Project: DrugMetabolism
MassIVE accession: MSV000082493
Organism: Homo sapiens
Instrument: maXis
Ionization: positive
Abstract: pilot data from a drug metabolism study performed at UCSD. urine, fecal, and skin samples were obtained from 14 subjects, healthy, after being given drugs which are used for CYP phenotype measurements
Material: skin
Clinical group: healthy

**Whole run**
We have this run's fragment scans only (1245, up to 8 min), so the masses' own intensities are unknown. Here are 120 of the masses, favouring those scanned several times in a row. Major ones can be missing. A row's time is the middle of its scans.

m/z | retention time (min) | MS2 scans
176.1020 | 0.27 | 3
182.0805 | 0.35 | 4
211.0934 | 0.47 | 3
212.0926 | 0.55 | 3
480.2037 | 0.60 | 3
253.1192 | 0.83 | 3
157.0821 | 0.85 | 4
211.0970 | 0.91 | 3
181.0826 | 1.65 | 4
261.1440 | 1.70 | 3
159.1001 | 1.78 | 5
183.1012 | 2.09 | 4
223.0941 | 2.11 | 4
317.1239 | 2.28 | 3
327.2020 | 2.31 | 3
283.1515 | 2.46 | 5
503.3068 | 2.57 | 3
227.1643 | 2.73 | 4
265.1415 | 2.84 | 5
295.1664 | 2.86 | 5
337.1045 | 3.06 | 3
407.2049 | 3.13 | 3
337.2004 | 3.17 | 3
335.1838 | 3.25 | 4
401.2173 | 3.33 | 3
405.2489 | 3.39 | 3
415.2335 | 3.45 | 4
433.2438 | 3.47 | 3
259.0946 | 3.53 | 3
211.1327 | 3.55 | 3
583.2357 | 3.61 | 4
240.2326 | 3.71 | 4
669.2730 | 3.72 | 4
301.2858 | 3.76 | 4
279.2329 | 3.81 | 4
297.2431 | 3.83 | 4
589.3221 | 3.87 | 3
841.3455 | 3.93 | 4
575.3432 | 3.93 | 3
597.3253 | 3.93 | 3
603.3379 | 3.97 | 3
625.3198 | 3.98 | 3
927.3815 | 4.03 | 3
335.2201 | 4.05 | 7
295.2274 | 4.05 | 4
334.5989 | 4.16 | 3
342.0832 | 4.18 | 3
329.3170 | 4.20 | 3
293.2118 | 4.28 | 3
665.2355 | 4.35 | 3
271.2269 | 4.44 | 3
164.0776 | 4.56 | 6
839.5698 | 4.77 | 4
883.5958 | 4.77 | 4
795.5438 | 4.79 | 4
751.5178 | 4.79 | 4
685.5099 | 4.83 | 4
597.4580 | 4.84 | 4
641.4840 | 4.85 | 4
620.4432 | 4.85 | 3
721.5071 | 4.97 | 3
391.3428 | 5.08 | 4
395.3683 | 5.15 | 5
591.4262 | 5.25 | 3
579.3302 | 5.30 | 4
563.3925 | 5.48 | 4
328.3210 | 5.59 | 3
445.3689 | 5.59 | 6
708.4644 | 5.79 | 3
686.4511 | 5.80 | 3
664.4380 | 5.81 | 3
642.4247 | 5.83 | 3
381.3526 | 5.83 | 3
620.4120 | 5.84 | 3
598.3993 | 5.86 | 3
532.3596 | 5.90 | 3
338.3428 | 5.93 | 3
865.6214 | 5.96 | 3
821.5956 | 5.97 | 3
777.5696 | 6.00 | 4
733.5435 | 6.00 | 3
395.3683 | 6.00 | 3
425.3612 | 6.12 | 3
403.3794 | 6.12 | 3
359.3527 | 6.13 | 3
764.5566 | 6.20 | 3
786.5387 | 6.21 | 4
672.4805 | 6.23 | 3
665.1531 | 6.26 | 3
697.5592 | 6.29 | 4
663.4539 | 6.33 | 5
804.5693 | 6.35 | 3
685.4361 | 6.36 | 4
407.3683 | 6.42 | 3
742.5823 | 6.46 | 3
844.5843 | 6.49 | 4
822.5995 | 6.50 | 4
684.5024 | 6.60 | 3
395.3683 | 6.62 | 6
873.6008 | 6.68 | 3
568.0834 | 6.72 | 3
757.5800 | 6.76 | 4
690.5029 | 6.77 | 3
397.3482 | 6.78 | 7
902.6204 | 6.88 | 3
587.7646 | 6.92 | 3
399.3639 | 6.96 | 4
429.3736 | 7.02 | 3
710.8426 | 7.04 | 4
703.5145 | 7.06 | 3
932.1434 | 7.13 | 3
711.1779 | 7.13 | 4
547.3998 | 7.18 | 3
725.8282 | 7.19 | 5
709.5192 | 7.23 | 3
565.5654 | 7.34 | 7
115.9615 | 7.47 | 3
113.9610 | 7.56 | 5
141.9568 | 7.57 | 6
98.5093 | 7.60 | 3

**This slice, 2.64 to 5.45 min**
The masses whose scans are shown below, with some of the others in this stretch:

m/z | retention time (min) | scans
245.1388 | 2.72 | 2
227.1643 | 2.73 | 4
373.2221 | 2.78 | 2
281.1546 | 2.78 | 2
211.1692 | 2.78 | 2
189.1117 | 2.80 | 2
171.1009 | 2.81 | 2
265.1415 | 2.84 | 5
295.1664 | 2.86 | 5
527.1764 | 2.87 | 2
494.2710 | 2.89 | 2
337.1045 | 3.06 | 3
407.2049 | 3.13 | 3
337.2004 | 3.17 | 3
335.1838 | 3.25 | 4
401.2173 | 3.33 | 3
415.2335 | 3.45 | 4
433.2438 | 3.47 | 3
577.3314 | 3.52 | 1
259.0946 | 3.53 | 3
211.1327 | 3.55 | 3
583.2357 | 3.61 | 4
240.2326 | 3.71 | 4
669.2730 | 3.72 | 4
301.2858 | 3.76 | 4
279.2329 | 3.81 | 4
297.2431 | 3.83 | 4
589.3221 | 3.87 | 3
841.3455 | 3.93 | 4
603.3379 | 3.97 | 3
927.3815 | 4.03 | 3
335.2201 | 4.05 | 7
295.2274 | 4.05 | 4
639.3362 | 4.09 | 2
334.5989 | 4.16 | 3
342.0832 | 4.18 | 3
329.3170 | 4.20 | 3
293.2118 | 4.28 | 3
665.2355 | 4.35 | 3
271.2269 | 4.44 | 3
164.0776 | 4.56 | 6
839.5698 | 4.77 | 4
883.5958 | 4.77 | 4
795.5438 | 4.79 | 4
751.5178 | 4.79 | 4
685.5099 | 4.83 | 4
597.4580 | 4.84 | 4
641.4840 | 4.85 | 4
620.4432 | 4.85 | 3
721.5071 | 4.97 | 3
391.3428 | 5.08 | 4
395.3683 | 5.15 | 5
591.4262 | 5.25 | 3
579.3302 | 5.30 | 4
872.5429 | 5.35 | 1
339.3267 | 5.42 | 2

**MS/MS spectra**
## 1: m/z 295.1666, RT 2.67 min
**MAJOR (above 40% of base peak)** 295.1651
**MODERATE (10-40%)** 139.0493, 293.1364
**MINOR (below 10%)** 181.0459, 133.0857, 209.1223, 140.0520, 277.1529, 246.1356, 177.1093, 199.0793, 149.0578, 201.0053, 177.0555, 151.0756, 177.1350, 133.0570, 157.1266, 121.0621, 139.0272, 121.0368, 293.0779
Ion formula probably C15H23N2O4+. This scan alone may not settle the call.
Peaks: 295.1651 C15H23N2O4+ (precursor) | 277.1529 C15H21N2O3+ (H2O lost) | 151.0756 C9H11O2+ | 149.0578 C9H9O2+ | 139.0493 C6H7N2O2+

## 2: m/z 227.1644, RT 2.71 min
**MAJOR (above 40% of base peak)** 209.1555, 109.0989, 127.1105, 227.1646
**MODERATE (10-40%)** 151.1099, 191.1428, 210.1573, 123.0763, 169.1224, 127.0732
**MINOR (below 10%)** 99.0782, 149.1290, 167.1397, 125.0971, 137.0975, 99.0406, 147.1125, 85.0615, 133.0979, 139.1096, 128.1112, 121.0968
C13H23O3+; most likely C13H22O3 as [M+H]+. No structure assigned.
Peaks: 227.1646 C13H23O3+ (precursor) | 191.1428 C13H19O+ (2 H2O lost) | 169.1224 C10H17O2+ (C3H6O lost) | 151.1099 C10H15O+ (C3H8O2 lost) | 139.1096 C9H15O+ (C4H8O2 lost) | 127.1105 C8H15O+ | 127.0732 C7H11O2+ | 125.0971 C8H13O+ | 109.0989 C8H13+ | 99.0782 C6H11O+
Chance of each structure for C13H22O3 [M+H]+: 6,6-dimethyl-2,5,10-undecanetrione, CC(=O)CCCC(C)(C)C(=O)CCC(C)=O, p=19% | something else, p=81%

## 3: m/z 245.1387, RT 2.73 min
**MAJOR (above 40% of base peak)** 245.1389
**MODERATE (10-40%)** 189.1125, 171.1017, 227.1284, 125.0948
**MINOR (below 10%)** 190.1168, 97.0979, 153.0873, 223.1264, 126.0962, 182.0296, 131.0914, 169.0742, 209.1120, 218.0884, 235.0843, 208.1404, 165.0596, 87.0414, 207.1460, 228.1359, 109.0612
Ion formula probably C12H21O5+. This scan alone may not settle the call.
Peaks: 245.1389 C12H21O5+ (precursor) | 227.1284 C12H19O4+ (H2O lost) | 189.1125 C9H17O4+ (C3H4O lost) | 171.1017 C9H15O3+ (C3H6O2 lost) | 125.0948 C8H13O+

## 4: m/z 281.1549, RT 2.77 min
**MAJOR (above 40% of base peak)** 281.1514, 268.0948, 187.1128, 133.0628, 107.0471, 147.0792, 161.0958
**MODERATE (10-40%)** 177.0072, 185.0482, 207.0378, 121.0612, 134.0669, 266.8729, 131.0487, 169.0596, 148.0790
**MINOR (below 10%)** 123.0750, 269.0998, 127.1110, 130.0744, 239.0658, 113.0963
Ion formula probably C19H21O2+.

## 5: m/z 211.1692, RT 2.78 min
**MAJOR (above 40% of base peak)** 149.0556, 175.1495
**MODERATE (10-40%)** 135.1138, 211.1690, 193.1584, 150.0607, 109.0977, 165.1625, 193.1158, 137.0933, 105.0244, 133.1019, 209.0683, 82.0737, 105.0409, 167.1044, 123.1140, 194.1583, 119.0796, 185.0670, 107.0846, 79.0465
Composition C13H23O2+; not identified further. May be an in-source fragment.

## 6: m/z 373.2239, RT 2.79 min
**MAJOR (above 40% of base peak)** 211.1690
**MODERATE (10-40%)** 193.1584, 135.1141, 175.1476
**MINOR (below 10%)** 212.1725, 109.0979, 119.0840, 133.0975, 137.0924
[M+H]+ of C19H32O7; a weak lead is CC1=C(CCC(C)OC2OC(CO)C(O)C(O)C2O)C(C)(C)CC(=O)C1 or something close to it. Likely class: Fatty Acyls.
Peaks: 211.1690 C13H23O2+ | 193.1584 C13H21O+ | 175.1476 C13H19+ | 119.0840 C9H11+

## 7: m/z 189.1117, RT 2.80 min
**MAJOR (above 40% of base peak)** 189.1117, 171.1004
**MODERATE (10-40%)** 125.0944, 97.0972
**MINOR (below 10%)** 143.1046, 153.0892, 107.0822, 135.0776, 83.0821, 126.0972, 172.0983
Putatively Azelaic acid (C9H16O4, [M+H]+): C(CCCCC(=O)O)CCC(=O)O In shorthand, FA 9:1;O2.
Peaks: 189.1117 C9H17O4+ (precursor) | 171.1004 C9H15O3+ (H2O lost) | 153.0892 C9H13O2+ (2 H2O lost) | 143.1046 C8H15O2+ (CH2O2 lost) | 125.0944 C8H13O+ (CH2O2 + H2O lost)

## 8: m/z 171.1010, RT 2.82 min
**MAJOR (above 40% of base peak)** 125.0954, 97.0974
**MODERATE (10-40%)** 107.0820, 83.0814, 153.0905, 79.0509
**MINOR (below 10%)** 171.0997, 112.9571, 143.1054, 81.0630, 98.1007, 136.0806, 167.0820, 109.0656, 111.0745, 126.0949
Appears at about the same time as scan 7, and together they fit one molecule, C9H16O4, as [M+H]+ there and [M+H-H2O]+ here. So this ion is probably C9H15O3+.

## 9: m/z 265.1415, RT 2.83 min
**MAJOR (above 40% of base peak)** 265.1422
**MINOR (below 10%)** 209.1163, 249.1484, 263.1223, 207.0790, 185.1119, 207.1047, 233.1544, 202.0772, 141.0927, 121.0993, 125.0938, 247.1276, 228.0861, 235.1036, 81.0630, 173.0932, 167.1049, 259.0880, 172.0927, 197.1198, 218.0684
Composition C15H21O4+; not identified further. This scan alone may not settle the call.

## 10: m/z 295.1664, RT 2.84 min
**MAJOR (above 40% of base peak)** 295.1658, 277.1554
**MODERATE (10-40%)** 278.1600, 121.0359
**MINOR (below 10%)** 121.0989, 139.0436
C15H23N2O4+; most likely C15H22N2O4 as [M+H]+. No structure assigned. This scan alone may not settle the call.
Peaks: 295.1658 C15H23N2O4+ (precursor) | 277.1554 C15H21N2O3+ (H2O lost) | 121.0989 C9H13+

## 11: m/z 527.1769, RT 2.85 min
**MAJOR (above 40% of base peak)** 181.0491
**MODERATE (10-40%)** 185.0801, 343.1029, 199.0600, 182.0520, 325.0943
[M+H]+ of C24H30O13; a weak lead is COc1cc(C(=O)OCC2OC(Oc3cc(OC)c(OC)c(OC)c3)C(O)C(O)C2O)cc(OC)c1O or something close to it. Likely class: Tannins.
Peaks: 343.1029 C15H19O9+ | 199.0600 C9H11O5+ | 185.0801 C9H13O4+ | 181.0491 C9H9O4+
Chance of each structure for C24H30O13 [M+H]+: COc1cc(C(=O)OCC2OC(Oc3cc(OC)c(OC)c(OC)c3)C(O)C(O)C2O)cc(OC)c1O, p=12% | COc1cc(OC)c(OC2OC(COC(=O)c3cc(OC)c(O)c(OC)c3)C(O)C(O)C2O)c(OC)c1 (in silico), p=4% | something else, p=84%

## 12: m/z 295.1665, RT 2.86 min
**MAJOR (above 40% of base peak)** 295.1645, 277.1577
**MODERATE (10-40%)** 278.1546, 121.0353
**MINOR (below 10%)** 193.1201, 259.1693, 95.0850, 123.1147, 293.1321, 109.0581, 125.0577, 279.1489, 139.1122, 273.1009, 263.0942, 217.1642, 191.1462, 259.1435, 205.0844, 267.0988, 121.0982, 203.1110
Ion formula probably C15H23N2O4+. This scan alone may not settle the call.

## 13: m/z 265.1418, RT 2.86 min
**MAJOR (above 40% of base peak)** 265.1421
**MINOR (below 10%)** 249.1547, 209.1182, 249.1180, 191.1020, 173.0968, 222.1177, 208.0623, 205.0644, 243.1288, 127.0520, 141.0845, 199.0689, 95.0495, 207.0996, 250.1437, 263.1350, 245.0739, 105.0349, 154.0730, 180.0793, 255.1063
Ion formula probably C15H21O4+. This scan alone may not settle the call.

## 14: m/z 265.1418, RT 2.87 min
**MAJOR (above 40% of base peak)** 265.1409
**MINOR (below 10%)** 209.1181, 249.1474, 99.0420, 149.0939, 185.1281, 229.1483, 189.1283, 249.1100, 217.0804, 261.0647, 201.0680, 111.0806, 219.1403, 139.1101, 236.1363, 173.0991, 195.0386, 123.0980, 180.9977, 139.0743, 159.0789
Ion formula probably C15H21O4+.

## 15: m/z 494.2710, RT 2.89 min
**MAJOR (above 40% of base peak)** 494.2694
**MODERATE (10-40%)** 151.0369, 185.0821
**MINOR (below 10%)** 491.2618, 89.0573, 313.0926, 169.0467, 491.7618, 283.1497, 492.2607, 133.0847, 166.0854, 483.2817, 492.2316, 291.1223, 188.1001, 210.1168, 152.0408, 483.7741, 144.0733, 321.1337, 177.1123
Ion formula probably C26H40NO8+. Another ion of the same compound would help confirm this.
Peaks: 494.2694 C26H40NO8+ (precursor) | 321.1337 C17H21O6+ | 313.0926 C14H17O8+ | 291.1223 C16H19O5+ | 283.1497 C15H23O5+ | 177.1123 C8H17O4+ | 166.0854 C9H12NO2+ | 151.0369 C8H7O3+ | 133.0847 C6H13O3+

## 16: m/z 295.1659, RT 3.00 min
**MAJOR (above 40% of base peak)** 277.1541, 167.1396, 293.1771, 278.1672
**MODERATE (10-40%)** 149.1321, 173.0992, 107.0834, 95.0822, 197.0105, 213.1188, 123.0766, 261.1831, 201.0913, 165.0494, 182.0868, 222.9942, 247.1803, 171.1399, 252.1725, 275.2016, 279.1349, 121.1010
Mass differences fit H2O to 277.1541. Low-mass fragments fit 149.1321 C11H17+, 121.1010 C9H13+. Formula: undetermined. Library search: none.

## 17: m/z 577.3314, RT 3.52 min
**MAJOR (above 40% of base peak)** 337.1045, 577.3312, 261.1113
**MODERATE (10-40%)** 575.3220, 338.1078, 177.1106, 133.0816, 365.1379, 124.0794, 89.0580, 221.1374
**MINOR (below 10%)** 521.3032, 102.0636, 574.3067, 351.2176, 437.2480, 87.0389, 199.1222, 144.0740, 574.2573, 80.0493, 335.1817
Low-mass fragments fit 89.0580 C4H9O2+, 80.0493 C5H6N+. Formula: undetermined. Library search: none.

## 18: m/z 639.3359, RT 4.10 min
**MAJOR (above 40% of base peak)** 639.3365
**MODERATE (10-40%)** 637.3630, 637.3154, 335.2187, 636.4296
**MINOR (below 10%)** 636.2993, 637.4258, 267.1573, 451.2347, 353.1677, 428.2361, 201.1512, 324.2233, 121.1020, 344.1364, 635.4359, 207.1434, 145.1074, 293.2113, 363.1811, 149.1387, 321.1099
Low-mass fragments fit 149.1387 C5H17N4O+, 121.1020 C9H13+. Formula: undetermined. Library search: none.

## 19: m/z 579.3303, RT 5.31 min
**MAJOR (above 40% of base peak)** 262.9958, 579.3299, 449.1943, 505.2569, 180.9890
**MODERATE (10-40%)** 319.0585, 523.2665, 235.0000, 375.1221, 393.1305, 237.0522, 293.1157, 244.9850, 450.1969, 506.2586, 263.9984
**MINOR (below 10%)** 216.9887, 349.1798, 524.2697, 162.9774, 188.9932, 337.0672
Ion formula probably C28H52O10P+.
Peaks: 579.3299 C28H52O10P+ (precursor) | 523.2665 C24H44O10P+ (C4H8 lost) | 505.2569 C24H42O9P+ (C4H10O lost) | 449.1943 C20H34O9P+ | 393.1305 C16H26O9P+ | 337.0672 C12H18O9P+ | 244.9850 C8H6O7P+ | 216.9887 C7H6O6P+ | 188.9932 C6H6O5P+ | 180.9890 C4H6O6P+ | 162.9774 C4H4O5P+

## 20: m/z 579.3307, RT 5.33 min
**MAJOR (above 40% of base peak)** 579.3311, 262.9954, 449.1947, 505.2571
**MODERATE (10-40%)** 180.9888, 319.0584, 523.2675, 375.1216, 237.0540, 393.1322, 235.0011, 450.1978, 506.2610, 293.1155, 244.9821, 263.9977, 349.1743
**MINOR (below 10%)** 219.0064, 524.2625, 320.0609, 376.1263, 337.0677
Ion formula probably C28H52O10P+.
Peaks: 579.3311 C28H52O10P+ (precursor) | 523.2675 C24H44O10P+ (C4H8 lost) | 505.2571 C24H42O9P+ (C4H10O lost) | 449.1947 C20H34O9P+ | 393.1322 C16H26O9P+ | 349.1743 C16H30O6P+ | 337.0677 C12H18O9P+ | 244.9821 C8H6O7P+ | 237.0540 C15H9O3+ | 180.9888 C4H6O6P+

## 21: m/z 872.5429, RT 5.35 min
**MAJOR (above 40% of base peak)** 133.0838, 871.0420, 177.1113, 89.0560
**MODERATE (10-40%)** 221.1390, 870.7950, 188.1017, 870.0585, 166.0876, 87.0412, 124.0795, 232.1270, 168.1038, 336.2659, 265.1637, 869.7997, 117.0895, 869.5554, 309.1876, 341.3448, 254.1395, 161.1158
[M+NH4]+ of C38H78O20, probably OCCOCCOCCOCCOCCOCCOCCOCCOCCOCCOCCOCCOCCOCCOCCOCCOCCOCCOCCO.

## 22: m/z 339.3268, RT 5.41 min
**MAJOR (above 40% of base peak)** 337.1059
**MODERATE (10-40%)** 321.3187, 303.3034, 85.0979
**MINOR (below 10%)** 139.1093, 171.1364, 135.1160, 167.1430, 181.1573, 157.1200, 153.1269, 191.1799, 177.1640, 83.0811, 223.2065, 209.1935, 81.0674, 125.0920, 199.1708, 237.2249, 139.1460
Ion formula probably C22H43O2+. Much of the strong signal is not assigned to this ion.

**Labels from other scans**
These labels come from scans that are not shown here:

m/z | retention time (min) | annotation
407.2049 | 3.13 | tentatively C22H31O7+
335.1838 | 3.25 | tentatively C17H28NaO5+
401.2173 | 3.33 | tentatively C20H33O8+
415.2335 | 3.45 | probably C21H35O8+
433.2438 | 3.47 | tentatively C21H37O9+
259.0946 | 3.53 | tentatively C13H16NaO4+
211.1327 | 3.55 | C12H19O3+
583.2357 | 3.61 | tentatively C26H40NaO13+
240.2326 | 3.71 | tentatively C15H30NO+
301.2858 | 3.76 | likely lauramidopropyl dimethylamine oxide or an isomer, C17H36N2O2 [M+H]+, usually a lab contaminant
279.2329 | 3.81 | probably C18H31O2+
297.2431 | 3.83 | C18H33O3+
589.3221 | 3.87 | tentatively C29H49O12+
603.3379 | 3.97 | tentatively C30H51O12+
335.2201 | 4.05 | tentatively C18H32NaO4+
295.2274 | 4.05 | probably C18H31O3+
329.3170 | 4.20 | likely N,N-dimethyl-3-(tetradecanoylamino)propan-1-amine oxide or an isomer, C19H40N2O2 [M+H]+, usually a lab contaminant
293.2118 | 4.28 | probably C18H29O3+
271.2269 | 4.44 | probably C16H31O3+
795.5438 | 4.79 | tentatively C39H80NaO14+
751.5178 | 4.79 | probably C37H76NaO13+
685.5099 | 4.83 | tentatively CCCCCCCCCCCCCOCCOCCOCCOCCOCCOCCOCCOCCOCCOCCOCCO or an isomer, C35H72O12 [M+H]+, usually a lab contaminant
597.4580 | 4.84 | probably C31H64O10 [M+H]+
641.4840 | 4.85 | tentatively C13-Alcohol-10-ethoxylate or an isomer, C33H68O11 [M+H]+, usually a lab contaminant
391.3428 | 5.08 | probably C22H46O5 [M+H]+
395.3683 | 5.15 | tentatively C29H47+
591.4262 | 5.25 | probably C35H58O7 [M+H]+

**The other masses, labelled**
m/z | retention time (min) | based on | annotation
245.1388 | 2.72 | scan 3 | tentatively C12H21O5+
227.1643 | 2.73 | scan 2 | probably C13H22O3 [M+H]+
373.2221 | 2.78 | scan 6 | tentatively CC1=C(CCC(C)OC2OC(CO)C(O)C(O)C2O)C(C)(C)CC(=O)C1 or an isomer, C19H32O7 [M+H]+
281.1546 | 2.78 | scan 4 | tentatively C19H21O2+
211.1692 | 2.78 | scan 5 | probably C13H23O2+
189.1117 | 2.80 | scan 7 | putatively Azelaic acid, C9H16O4 [M+H]+
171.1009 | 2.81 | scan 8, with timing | probably [M+H-H2O]+ of the molecule that gives 189.1117 (putatively Azelaic acid)
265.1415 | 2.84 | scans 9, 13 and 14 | probably C15H21O4+
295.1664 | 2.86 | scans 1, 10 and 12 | probably C15H22N2O4 [M+H]+
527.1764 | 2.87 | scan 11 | tentatively COc1cc(C(=O)OCC2OC(Oc3cc(OC)c(OC)c(OC)c3)C(O)C(O)C2O)cc(OC)c1O or an isomer, C24H30O13 [M+H]+
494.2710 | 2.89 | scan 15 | tentatively C26H40NO8+
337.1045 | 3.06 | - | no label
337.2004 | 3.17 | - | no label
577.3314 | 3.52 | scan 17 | no label
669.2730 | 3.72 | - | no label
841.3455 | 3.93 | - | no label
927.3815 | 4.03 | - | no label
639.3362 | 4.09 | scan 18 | no label
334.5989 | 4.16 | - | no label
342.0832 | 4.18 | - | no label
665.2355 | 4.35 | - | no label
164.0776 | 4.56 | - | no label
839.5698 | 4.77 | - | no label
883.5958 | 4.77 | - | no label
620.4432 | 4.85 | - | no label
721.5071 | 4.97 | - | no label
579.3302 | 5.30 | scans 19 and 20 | tentatively C28H52O10P+
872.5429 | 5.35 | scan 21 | likely OCCOCCOCCOCCOCCOCCOCCOCCOCCOCCOCCOCCOCCOCCOCCOCCOCCOCCOCCO, C38H78O20 [M+NH4]+, usually a lab contaminant
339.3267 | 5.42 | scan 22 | tentatively C22H43O2+ (the spectrum may be mixed)

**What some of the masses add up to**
- At 2.80 min, 2 masses probably come from one molecule, putatively Azelaic acid (C9H16O4): 189.1117 [M+H]+ and 171.1009 [M+H-H2O]+.